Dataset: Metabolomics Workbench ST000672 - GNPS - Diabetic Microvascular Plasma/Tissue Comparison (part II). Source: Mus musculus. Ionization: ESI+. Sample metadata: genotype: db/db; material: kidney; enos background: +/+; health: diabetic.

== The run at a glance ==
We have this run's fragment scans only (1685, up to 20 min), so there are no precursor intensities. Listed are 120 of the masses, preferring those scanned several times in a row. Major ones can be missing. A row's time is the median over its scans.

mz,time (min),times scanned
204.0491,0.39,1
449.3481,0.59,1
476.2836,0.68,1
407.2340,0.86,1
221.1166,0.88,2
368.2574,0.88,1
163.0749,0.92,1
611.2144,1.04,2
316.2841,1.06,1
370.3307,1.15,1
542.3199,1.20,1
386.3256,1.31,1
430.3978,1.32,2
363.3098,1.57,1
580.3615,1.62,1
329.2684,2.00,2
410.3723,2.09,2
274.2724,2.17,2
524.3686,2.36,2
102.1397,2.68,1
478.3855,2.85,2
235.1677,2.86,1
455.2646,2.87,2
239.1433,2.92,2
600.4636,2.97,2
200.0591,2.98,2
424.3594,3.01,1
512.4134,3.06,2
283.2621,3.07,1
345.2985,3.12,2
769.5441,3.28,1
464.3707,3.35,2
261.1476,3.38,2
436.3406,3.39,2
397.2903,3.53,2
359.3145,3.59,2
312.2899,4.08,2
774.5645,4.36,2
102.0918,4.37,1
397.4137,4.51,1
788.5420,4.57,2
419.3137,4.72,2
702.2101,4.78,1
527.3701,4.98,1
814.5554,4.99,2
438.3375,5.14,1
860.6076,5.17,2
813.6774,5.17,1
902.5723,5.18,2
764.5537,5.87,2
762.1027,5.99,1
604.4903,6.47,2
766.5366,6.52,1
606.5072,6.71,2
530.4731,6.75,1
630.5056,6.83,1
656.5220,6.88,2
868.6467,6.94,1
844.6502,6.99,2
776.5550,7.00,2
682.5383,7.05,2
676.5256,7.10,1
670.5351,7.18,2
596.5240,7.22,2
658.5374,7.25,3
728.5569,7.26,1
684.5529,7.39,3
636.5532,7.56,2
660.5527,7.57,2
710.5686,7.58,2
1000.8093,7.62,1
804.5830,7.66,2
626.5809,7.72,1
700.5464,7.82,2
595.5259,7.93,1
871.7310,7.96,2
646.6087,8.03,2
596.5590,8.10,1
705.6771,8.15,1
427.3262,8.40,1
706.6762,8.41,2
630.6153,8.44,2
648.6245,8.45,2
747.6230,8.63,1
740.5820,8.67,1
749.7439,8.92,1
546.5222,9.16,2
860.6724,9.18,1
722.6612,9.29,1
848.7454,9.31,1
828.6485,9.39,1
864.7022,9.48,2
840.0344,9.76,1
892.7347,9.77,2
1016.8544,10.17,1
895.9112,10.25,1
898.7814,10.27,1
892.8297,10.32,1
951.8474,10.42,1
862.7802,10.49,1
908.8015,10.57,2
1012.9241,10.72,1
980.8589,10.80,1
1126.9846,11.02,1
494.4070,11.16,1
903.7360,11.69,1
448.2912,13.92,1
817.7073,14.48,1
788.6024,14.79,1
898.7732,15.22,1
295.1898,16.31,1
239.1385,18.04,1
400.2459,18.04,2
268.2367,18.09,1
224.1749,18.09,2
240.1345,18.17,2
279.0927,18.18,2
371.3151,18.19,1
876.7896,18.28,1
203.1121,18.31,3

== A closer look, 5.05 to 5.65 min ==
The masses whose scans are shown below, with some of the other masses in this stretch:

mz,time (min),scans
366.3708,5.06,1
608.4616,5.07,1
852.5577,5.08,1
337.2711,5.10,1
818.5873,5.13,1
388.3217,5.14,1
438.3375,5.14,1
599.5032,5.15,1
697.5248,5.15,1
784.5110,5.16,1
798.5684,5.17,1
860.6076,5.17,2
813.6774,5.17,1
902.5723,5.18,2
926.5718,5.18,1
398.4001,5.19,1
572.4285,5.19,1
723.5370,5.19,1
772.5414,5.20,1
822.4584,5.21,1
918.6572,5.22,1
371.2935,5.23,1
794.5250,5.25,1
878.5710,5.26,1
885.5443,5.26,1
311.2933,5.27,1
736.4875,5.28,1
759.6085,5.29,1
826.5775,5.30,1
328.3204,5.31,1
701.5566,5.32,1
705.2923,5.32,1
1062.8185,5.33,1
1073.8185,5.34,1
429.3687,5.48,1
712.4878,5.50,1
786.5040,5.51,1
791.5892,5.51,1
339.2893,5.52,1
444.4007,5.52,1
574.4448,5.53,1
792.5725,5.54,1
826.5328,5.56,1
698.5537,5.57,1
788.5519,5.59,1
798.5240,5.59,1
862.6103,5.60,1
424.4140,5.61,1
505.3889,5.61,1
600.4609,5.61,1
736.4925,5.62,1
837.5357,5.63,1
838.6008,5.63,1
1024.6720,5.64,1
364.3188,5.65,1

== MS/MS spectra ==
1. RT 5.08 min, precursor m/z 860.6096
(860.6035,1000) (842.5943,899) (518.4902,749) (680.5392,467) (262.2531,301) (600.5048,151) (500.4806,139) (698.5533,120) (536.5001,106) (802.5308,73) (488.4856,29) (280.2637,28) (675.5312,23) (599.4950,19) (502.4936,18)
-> Ion formula C46H86NO13+; adduct and structure open. (p = 1.00). Likely class: Sphingolipids.
Fragment ions: m/z 262.2531 C18H32N+; m/z 500.4806 C34H62NO+; m/z 518.4902 C34H64NO2+; m/z 698.5533 C40H76NO8+; m/z 802.5308 C42H76NO13+ (C4H10 lost); m/z 842.5943 C46H84NO12+ (H2O lost); m/z 860.6035 precursor

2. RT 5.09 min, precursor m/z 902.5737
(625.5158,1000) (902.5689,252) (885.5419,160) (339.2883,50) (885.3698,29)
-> Fragments are those of a phosphatidylinositol. Mass fits PI 38:5, C47H81O13P, as [M+NH4]+.
Fragment ions: m/z 339.2883 C21H39O3+; m/z 902.5689 precursor

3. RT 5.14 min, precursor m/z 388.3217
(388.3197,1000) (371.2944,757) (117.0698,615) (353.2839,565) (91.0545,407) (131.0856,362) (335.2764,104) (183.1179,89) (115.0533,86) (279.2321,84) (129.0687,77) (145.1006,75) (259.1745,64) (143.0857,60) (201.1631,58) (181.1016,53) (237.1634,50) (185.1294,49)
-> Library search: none. Candidate ion formulas, none certain: C25H42NO2+ 0.70. If right, neutral C25H41NO2, [M+H]+. If C25H42NO2+: fragment formulas: 371.2944 C25H39O2+, 353.2839 C25H37O+, 279.2321 C18H31O2+, 201.1631 C15H21+, 183.1179 C14H15+, 181.1016 C14H13+, 145.1006 C11H13+, 143.0857 C11H11+, 131.0856 C10H11+, 117.0698 C9H9+, 115.0533 C9H7+, 91.0545 C7H7+.

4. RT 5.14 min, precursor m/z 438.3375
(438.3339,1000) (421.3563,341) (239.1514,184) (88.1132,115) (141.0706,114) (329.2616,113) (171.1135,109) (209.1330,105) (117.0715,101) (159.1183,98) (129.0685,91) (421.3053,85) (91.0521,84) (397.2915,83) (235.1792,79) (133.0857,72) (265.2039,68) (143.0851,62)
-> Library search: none. No confident formula. Low-mass fragments fit 143.0851 C11H11+, 141.0706 C11H9+.

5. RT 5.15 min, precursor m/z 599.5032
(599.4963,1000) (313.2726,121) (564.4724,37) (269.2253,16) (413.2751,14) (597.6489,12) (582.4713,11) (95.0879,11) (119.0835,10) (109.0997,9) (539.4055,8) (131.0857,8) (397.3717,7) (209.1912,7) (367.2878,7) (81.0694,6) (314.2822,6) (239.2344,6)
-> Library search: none. No confident formula. Low-mass fragments fit 131.0857 C10H11+, 81.0694 C6H9+.

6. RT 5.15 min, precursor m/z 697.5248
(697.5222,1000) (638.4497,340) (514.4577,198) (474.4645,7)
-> Lipid SM 32:1;O2 (C37H75N2O6P, [M+Na]+); chains and positions are not fixed. (p = 0.96).
Fragment ions: m/z 514.4577 C32H61NNaO2+; m/z 638.4497 C34H66NNaO6P+ (C3H9N lost); m/z 697.5222 precursor

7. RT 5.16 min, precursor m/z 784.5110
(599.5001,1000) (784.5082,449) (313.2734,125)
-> Ion formula C42H75NO10P+; adduct and structure open. (p = 1.00). Likely class: Glycerophospholipids.
Fragment ions: m/z 313.2734 C19H37O3+; m/z 599.5001 C39H67O4+; m/z 784.5082 precursor

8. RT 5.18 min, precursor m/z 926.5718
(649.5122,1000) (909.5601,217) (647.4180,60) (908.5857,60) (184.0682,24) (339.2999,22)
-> Likely formula C49H81O13P ([M+NH4]+, ion C49H85NO13P+). (p = 0.86). Likely class: Glycerophospholipids.
Fragment ions: m/z 647.4180 C37H59O9+

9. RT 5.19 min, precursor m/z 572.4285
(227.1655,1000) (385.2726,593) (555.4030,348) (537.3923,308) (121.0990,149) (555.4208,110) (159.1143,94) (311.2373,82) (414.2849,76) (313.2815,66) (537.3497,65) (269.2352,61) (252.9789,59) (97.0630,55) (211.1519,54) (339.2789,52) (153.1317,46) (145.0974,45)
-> [M+NH4]+ of DG 10:1_22:6, C35H54O5 (rule-based lipid annotation).
Fragment ions: m/z 227.1655 C13H23O3+; m/z 311.2373 C22H31O+; m/z 385.2726 C25H37O3+; m/z 537.3923 C35H53O4+ (H2O + NH3 lost); m/z 555.4030 C35H55O5+ (NH3 lost)

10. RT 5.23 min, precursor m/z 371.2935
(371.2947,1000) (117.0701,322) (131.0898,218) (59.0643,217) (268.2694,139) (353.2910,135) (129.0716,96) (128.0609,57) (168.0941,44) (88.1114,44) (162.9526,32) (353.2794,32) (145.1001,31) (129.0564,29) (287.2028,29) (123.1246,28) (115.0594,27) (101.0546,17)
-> Best ion formula, uncertain: C25H39O2+.

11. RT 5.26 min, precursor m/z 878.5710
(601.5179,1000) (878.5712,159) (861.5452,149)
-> Likely formula C45H81O13P ([M+NH4]+, ion C45H85NO13P+). (p = 0.99). Likely class: Glycerophospholipids.
Fragment ions: m/z 601.5179 C39H69O4+; m/z 861.5452 C45H82O13P+ (NH3 lost); m/z 878.5712 precursor

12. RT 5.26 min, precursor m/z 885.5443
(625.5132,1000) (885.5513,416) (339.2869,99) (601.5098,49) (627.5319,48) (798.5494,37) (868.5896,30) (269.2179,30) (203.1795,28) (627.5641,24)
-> Comes out with scan 2, and together they fit one molecule, C47H81O13P, as [M+NH4]+ there and [M+H]+ here. That would make the ion C47H82O13P+.
Fragment ions: m/z 627.5319 C41H71O4+; m/z 885.5513 precursor

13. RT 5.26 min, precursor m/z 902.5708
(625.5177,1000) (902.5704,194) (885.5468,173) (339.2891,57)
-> Likely formula C47H81O13P ([M+NH4]+, ion C47H85NO13P+). (p = 1.00). Likely class: Glycerophospholipids.
Fragment ions: m/z 339.2891 C21H39O3+; m/z 885.5468 C47H82O13P+ (NH3 lost); m/z 902.5704 precursor

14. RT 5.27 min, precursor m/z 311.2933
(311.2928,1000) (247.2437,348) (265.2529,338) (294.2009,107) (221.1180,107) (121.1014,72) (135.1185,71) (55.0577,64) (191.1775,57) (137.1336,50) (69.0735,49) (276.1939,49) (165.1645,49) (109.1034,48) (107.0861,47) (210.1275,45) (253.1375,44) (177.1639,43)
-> Ion formula C20H39O2+; adduct and structure open.

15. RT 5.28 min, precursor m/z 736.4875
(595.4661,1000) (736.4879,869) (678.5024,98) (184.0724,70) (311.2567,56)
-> Ion formula C41H71NO8P+; adduct and structure open. (p = 0.99). Likely class: Glycerophospholipids.
Fragment ions: m/z 184.0724 C5H15NO4P+; m/z 311.2567 C19H35O3+; m/z 736.4879 precursor

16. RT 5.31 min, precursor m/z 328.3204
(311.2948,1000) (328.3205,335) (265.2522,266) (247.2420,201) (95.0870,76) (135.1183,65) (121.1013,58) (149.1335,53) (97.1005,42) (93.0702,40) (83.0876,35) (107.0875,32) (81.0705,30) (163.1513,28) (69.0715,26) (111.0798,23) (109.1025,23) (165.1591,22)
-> Probably FA 18:1 ethyl ester, C20H38O2, as [M+NH4]+. (p = 0.72).
Fragment ions: m/z 93.0702 C7H9+; m/z 97.1005 C7H13+; m/z 121.1013 C9H13+; m/z 247.2420 C18H31+; m/z 265.2522 C18H33O+; m/z 311.2948 C20H39O2+ (NH3 lost); m/z 328.3205 precursor

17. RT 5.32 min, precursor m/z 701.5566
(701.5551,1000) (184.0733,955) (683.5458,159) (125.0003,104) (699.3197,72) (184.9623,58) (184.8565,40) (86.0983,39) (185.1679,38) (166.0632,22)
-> SM 34:2;O2, C39H77N2O6P, [M+H]+; sphingomyelin by its class-specific fragments. Sum composition; the individual chains are not resolved.
Fragment ions: m/z 125.0003 C2H6O4P+; m/z 184.0733 C5H15NO4P+; m/z 683.5458 C39H76N2O5P+ (H2O lost); m/z 701.5551 precursor

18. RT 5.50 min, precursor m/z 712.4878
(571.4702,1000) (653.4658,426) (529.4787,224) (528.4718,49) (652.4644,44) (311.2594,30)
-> Level 3: PE 34:4 | C39H70NO8P | [M+H]+. Only the total of carbons and double bonds is known.
Fragment ions: m/z 571.4702 C37H63O4+

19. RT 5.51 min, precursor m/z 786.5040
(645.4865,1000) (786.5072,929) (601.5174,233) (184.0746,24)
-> Level 3: PE 40:9 | C45H72NO8P | [M+H]+. Only the total of carbons and double bonds is known.
Fragment ions: m/z 601.5174 C39H69O4+; m/z 786.5072 precursor

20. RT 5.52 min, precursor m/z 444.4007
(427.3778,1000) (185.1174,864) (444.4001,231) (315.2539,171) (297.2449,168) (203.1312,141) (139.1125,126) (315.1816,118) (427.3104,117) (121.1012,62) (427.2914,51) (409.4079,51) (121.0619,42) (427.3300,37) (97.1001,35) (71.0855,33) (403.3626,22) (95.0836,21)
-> Likely formula C26H50O4 ([M+NH4]+, ion C26H54NO4+). (p = 0.98). Likely class: Fatty Acyls.
Fragment ions: m/z 121.1012 C9H13+; m/z 139.1125 C9H15O+; m/z 185.1174 C10H17O3+; m/z 315.2539 C18H35O4+; m/z 427.3778 C26H51O4+ (NH3 lost); m/z 444.4001 precursor

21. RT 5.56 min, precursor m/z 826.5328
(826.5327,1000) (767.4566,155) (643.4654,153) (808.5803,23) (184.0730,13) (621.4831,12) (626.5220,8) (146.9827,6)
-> Ion formula C46H78NNaO8P+; adduct and structure open.

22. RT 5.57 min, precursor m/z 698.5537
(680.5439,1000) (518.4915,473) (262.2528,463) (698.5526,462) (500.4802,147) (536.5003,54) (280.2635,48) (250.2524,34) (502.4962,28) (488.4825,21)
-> A weak lead: HexCer 34:2;O2, C40H75NO8, [M+H]+. (p = 0.52).
Fragment ions: m/z 262.2528 C18H32N+; m/z 280.2635 C18H34NO+; m/z 518.4915 C34H64NO2+; m/z 680.5439 C40H74NO7+ (H2O lost); m/z 698.5526 precursor

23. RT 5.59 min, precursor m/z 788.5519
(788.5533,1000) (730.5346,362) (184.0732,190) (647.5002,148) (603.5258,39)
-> [M+H]+ of PC O-38:8, C46H78NO7P (rule-based lipid annotation).
Fragment ions: m/z 184.0732 C5H15NO4P+; m/z 788.5533 precursor

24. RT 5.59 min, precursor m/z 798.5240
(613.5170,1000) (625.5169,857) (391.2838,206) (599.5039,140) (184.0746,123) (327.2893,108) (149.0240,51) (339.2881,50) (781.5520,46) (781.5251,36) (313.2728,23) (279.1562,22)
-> PS 37:4, C43H76NO10P, [M+H]+; phosphatidylserine by its class-specific fragments.
Fragment ions: m/z 149.0240 C8H5O3+; m/z 327.2893 C20H39O3+; m/z 339.2881 C21H39O3+; m/z 391.2838 C24H39O4+; m/z 599.5039 C39H67O4+; m/z 613.5170 C40H69O4+

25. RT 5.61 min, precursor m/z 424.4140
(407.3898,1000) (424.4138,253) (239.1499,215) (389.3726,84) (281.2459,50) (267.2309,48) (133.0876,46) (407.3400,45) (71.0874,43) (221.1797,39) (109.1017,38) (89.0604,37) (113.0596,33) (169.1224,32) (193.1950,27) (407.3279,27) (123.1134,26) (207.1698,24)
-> Likely formula C27H50O2 ([M+NH4]+, ion C27H54NO2+). (p = 0.92).
Fragment ions: m/z 267.2309 C17H31O2+; m/z 281.2459 C18H33O2+; m/z 407.3898 C27H51O2+ (NH3 lost); m/z 424.4138 precursor
Chance of each structure for C27H50O2 [M+NH4]+: CCCCCCCCCCCCCCCCCCCCCCC1=CC(C)OC1=O (in silico), p=0.12; CCCCCCCCCCCCCCCCCCCCCCC1C=C(C)C(=O)O1 (in silico), p=0.04; none of these, p=0.84

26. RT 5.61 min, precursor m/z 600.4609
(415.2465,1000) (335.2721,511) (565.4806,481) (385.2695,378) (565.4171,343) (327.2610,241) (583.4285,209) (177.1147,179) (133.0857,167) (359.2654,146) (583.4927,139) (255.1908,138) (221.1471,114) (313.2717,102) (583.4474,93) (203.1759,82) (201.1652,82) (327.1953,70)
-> Best ion formula, uncertain: C37H62NO5+.

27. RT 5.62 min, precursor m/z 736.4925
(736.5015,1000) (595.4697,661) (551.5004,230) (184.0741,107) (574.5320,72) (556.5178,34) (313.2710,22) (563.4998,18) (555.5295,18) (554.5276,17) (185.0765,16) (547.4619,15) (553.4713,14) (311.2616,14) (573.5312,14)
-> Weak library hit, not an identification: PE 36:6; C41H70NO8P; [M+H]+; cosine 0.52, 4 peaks. No confident formula.

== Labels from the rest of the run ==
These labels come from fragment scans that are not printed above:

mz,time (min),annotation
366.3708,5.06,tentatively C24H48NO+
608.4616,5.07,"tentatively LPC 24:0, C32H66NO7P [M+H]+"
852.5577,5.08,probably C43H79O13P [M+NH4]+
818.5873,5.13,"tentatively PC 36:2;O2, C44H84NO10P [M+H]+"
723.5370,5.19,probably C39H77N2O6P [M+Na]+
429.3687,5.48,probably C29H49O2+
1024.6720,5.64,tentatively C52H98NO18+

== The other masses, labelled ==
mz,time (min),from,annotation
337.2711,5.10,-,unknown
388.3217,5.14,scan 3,unknown
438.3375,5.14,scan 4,unknown
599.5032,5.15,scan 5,unknown
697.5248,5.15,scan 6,"SM 32:1;O2, C37H75N2O6P [M+Na]+"
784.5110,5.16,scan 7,C42H75NO10P+
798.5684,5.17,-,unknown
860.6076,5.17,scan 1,C46H86NO13+
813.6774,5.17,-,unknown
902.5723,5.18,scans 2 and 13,"PI 38:5, C47H81O13P [M+NH4]+"
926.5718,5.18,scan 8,probably C49H81O13P [M+NH4]+
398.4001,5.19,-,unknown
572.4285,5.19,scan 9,"DG 10:1_22:6, C35H54O5 [M+NH4]+"
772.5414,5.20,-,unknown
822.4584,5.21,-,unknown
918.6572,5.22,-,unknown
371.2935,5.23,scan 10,tentatively C25H39O2+
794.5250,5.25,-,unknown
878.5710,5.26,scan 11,probably C45H81O13P [M+NH4]+
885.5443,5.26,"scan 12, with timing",probably [M+H]+ of the molecule that gives 902.5723 (PI 38:5)
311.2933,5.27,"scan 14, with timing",probably [M+H]+ of the molecule that gives 328.3204 (likely FA 18:1 ethyl ester)
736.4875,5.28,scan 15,C41H71NO8P+
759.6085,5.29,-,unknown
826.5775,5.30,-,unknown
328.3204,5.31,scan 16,"likely FA 18:1 ethyl ester, C20H38O2 [M+NH4]+"
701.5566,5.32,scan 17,"SM 34:2;O2, C39H77N2O6P [M+H]+"
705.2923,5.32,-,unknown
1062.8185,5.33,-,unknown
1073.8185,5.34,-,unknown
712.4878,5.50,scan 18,"PE 34:4, C39H70NO8P [M+H]+"
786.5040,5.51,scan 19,"PE 40:9, C45H72NO8P [M+H]+"
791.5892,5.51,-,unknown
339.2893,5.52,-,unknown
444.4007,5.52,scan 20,probably C26H50O4 [M+NH4]+
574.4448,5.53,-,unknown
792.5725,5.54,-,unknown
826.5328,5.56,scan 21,probably C46H78NNaO8P+
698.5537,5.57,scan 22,"tentatively HexCer 34:2;O2, C40H75NO8 [M+H]+"
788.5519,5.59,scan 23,"PC O-38:8, C46H78NO7P [M+H]+"
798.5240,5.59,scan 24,"PS 37:4, C43H76NO10P [M+H]+"
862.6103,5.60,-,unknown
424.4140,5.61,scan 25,probably C27H50O2 [M+NH4]+
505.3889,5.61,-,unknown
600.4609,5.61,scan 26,tentatively C37H62NO5+
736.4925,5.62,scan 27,unknown
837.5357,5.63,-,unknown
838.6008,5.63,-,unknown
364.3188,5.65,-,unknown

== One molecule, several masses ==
- At 5.18 min, 2 masses probably come from one molecule, PI 38:5 (C47H81O13P): 902.5723 [M+NH4]+ and 885.5443 [M+H]+.
- At 5.31 min, 2 masses probably come from one molecule, likely FA 18:1 ethyl ester (C20H38O2): 328.3204 [M+NH4]+ and 311.2933 [M+H]+.